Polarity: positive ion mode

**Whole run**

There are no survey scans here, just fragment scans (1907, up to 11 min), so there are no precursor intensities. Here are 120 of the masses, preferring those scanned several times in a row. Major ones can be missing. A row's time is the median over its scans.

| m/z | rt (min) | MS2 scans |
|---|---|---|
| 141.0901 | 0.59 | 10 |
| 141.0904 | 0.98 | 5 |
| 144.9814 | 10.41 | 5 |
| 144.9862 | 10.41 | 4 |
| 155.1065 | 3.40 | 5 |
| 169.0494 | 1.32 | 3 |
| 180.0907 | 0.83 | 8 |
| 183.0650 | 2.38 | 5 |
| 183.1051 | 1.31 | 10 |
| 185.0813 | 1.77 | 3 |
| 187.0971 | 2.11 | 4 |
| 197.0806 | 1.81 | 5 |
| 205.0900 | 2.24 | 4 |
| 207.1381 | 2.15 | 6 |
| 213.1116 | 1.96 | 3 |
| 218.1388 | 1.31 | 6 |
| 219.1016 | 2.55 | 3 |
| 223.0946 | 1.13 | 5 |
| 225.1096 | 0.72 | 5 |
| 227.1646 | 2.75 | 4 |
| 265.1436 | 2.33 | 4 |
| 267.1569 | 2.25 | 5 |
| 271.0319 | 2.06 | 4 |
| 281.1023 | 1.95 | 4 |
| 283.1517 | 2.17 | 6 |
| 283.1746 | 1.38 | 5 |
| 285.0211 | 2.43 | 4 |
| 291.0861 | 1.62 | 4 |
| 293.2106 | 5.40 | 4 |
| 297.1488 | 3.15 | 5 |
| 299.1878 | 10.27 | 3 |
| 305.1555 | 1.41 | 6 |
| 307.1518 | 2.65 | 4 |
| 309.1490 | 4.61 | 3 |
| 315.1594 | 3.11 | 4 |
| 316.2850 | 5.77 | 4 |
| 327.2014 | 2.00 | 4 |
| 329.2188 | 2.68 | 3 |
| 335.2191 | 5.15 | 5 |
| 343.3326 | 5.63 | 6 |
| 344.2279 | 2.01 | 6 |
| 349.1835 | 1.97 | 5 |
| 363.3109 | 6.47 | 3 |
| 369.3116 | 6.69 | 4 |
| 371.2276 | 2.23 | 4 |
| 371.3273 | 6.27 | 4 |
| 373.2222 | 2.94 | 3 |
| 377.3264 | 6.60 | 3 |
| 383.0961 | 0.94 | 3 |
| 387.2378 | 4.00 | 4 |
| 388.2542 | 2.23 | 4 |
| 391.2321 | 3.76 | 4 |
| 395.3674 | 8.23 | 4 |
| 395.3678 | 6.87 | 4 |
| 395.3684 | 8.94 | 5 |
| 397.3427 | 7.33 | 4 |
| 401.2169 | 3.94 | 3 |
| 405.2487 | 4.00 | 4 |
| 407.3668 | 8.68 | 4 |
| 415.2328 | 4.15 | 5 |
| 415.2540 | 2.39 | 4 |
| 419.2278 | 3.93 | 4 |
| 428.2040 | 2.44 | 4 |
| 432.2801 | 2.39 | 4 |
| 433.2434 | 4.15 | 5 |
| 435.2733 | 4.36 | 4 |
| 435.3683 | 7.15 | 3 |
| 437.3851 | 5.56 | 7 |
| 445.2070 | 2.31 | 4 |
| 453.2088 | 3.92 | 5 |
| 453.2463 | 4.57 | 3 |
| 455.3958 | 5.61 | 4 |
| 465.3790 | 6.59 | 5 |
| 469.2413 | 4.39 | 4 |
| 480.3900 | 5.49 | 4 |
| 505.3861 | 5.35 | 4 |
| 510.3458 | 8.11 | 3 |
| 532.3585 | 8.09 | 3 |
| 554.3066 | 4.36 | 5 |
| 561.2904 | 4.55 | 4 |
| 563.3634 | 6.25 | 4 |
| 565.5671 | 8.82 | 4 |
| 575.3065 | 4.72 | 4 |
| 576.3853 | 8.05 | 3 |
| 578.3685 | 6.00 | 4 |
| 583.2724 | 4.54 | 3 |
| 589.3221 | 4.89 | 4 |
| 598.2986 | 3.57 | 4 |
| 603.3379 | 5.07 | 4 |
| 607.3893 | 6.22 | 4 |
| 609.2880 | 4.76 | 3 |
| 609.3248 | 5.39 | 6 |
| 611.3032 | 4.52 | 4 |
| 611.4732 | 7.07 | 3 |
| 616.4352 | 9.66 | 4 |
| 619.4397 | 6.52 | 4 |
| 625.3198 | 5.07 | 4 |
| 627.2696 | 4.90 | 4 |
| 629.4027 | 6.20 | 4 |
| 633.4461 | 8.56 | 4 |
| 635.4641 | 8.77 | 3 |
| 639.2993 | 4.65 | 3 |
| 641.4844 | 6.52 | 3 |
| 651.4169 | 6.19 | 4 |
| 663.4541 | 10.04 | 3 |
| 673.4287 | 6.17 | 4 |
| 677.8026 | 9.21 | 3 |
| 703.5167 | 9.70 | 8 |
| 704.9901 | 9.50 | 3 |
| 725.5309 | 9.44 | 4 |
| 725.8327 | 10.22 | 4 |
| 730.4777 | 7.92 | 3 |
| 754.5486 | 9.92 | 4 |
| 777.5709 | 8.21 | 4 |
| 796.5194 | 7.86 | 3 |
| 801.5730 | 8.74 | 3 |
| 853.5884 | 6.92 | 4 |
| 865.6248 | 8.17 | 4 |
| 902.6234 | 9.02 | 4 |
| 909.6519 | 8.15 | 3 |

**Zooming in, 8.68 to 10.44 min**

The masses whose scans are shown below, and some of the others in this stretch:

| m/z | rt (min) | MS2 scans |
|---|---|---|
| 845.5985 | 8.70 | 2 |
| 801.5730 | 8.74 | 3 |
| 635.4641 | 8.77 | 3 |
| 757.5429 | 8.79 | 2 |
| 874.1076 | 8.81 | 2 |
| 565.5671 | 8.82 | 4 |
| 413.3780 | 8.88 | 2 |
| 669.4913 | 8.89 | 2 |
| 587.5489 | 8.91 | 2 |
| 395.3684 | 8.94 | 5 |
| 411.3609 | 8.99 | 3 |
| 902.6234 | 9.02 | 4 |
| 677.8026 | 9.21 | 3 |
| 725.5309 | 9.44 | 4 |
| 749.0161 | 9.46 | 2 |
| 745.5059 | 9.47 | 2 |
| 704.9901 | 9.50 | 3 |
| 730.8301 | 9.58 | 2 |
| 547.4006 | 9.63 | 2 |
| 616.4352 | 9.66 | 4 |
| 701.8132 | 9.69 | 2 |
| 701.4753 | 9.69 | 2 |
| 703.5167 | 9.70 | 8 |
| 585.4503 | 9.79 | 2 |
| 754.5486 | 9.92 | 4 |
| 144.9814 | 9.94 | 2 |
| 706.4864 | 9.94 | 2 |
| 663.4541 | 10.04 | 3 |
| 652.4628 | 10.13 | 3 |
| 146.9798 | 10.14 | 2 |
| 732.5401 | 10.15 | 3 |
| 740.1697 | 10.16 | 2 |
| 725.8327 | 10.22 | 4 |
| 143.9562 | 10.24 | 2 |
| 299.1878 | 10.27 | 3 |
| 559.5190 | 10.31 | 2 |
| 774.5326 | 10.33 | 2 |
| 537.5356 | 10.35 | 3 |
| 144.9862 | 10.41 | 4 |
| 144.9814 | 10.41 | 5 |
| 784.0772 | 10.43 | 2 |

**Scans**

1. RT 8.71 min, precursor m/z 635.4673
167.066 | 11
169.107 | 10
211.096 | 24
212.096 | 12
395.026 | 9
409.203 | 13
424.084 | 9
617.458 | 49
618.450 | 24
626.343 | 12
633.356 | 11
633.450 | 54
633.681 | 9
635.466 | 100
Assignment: Tentative composition C41H63O5+.

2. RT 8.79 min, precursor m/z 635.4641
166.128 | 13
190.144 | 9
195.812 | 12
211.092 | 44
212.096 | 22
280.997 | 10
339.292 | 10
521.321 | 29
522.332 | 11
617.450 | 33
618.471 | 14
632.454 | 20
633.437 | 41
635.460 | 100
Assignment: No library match. Formula: undetermined. Neutral losses: H2O to 617.450.

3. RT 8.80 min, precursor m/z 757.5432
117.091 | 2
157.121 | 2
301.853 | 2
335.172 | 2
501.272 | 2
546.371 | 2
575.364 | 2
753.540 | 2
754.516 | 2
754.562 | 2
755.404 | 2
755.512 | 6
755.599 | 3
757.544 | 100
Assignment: Tentative composition C40H78NaO11+. Another ion of the same compound would help confirm this.

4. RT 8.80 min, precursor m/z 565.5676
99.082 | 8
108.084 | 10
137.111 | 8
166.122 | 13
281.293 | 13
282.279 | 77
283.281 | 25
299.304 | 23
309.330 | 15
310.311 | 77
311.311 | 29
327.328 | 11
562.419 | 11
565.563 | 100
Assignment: Tentative composition C36H73N2O2+.
Annotated peaks: 166.122 C10H16NO+ | 281.293 C18H37N2+ | 282.279 C18H36NO+ | 299.304 C18H39N2O+ | 310.311 C20H40NO+ | 565.563 C36H73N2O2+ precursor
Structure candidates for C36H72N2O2 [M+H]+, most likely first: N-[2-(hexadecanoylamino)ethyl]octadecanamide, CCCCCCCCCCCCCCCCCC(=O)NCCNC(=O)CCCCCCCCCCCCCCC: 0.31 | N-[4-(hexadecanoylamino)butyl]hexadecanamide, CCCCCCCCCCCCCCCC(=O)NCCCCNC(=O)CCCCCCCCCCCCCCC: 0.03 | something else: 0.66

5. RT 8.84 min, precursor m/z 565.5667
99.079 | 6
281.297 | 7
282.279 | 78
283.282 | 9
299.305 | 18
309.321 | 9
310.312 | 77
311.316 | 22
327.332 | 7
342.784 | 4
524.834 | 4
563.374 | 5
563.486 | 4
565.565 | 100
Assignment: The ion is C36H73N2O2+. A better scan would help confirm this.

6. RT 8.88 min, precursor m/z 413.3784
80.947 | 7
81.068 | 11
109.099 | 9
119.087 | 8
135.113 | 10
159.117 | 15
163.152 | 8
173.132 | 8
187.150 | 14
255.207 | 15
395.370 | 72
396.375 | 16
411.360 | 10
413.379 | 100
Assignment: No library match. Formula: undetermined. Low-mass fragments fit 173.132 C13H17+, 159.117 C12H15+.

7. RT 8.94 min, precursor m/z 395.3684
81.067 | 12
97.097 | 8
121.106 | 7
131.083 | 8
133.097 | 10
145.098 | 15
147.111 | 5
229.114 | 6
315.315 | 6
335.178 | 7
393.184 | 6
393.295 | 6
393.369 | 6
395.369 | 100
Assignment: Tentative composition C29H47+. A better scan would help confirm this.

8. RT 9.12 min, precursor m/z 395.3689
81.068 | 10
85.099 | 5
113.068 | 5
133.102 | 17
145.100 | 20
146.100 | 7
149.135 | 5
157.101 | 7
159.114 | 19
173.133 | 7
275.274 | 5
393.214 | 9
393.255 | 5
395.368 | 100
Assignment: Tentative composition C29H47+. A better scan would help confirm this.

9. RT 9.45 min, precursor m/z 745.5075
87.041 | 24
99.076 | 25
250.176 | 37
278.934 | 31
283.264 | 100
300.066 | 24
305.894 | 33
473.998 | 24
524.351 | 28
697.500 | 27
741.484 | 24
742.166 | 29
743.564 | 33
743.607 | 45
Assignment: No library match. Formula: undetermined.

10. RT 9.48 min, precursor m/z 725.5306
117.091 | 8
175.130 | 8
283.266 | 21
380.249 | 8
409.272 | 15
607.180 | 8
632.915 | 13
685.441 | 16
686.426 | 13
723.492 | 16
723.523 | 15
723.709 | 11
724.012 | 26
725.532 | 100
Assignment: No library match. Formula: undetermined. Low-mass fragments fit 117.091 C6H13O2+.

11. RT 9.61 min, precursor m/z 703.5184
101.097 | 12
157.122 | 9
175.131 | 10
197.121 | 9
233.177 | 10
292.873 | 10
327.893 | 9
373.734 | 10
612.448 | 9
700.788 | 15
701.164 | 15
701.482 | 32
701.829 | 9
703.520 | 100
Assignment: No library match. Formula: undetermined. Low-mass fragments fit 157.122 C9H17O2+.

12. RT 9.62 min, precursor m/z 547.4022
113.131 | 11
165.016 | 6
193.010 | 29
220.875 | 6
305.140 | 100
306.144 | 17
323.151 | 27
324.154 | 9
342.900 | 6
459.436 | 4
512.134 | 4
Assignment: The ion is C33H55O6+. A better scan would help confirm this.

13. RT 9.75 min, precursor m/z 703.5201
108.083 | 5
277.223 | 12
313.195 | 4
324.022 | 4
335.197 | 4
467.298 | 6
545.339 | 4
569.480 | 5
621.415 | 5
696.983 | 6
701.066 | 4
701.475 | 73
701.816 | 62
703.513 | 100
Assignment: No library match. Formula: undetermined.

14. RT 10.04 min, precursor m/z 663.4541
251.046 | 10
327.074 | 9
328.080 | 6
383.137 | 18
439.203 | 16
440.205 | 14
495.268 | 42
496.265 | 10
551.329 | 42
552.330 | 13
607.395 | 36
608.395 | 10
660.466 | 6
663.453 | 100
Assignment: Tentatively Tris(2,4-di-tert-butylphenyl)phosphate, CC(C)(C)c1ccc(OP(=O)(Oc2ccc(C(C)(C)C)cc2C(C)(C)C)Oc2ccc(C(C)(C)C)cc2C(C)(C)C)c(C(C)(C)C)c1 (C42H63O4P, [M+H]+).

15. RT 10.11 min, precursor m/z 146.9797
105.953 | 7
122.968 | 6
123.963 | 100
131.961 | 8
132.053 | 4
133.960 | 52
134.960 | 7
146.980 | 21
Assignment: Reads as inorganic or metal-containing ion.

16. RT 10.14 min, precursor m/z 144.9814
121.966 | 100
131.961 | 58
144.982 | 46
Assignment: Reads as inorganic or metal-containing ion.

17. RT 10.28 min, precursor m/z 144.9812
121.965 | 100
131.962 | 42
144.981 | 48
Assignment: Reads as inorganic or metal-containing ion.

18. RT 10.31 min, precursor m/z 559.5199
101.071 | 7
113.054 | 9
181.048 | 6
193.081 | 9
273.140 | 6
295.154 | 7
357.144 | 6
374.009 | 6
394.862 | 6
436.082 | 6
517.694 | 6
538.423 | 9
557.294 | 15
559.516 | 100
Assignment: Tentative composition C34H68N2NaO2+. Another ion of the same compound would help confirm this.

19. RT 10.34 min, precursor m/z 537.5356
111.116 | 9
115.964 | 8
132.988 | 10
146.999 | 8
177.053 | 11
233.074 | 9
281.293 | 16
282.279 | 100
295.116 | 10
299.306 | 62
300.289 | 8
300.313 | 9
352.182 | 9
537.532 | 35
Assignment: Ion C34H69N2O2+, likely [M+H]+ of C34H68N2O2; structure open. Likely class: Fatty Acyls.
Annotated peaks: 111.116 C8H15+ | 281.293 C18H37N2+ | 282.279 C18H36NO+ | 299.306 C18H39N2O+ | 300.289 C18H38NO2+ | 537.532 C34H69N2O2+ precursor
Structure candidates for C34H68N2O2 [M+H]+, most likely first: N-[2-(hexadecanoylamino)ethyl]hexadecanamide, CCCCCCCCCCCCCCCC(=O)NCCNC(=O)CCCCCCCCCCCCCCC: 0.38 | 2-hexyl-N-[2-(2-hexyldecanoylamino)ethyl]decanamide, CCCCCCCCC(CCCCCC)C(=O)NCCNC(=O)C(CCCCCC)CCCCCCCC: 0.07 | something else: 0.55

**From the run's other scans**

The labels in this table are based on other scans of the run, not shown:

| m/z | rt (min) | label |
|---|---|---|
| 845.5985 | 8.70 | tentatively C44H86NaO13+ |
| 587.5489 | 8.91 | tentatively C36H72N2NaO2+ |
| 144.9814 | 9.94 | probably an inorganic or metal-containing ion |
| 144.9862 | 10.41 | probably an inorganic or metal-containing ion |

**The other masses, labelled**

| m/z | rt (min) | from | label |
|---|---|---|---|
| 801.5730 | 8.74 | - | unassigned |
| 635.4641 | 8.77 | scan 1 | tentatively C41H63O5+ |
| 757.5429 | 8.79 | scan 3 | tentatively C40H78NaO11+ |
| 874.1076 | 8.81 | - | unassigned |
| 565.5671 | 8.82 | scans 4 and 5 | tentatively C36H73N2O2+ |
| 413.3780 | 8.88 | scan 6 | unassigned |
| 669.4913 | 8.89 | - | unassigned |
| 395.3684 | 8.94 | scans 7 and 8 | tentatively C29H47+ |
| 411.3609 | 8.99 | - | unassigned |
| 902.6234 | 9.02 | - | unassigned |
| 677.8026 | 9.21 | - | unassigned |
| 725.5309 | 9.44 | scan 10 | unassigned |
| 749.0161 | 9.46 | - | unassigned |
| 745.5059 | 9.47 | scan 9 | unassigned |
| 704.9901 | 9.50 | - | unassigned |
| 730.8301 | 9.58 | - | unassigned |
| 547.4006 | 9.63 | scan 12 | probably C33H55O6+ |
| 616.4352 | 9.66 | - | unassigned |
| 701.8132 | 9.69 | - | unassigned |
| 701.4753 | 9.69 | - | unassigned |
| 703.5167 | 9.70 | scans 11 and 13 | unassigned |
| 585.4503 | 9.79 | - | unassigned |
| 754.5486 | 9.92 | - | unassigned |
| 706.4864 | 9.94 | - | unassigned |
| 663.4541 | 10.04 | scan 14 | tentatively Tris(2,4-di-tert-butylphenyl)phosphate, C42H63O4P [M+H]+, usually a lab contaminant |
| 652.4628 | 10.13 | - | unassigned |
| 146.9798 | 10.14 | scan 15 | probably an inorganic or metal-containing ion |
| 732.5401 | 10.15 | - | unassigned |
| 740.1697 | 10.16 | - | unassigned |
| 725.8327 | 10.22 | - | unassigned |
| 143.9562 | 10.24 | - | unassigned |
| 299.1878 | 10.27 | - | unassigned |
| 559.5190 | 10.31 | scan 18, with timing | probably [M+Na]+ of the molecule that gives 537.5356 (C34H68N2O2) |
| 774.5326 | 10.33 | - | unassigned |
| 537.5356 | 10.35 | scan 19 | probably C34H68N2O2 [M+H]+ |
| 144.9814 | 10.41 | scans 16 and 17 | probably an inorganic or metal-containing ion |
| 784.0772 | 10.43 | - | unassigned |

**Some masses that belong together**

- At 10.35 min, 2 masses probably come from one molecule, C34H68N2O2: 537.5356 [M+H]+ and 559.5190 [M+Na]+.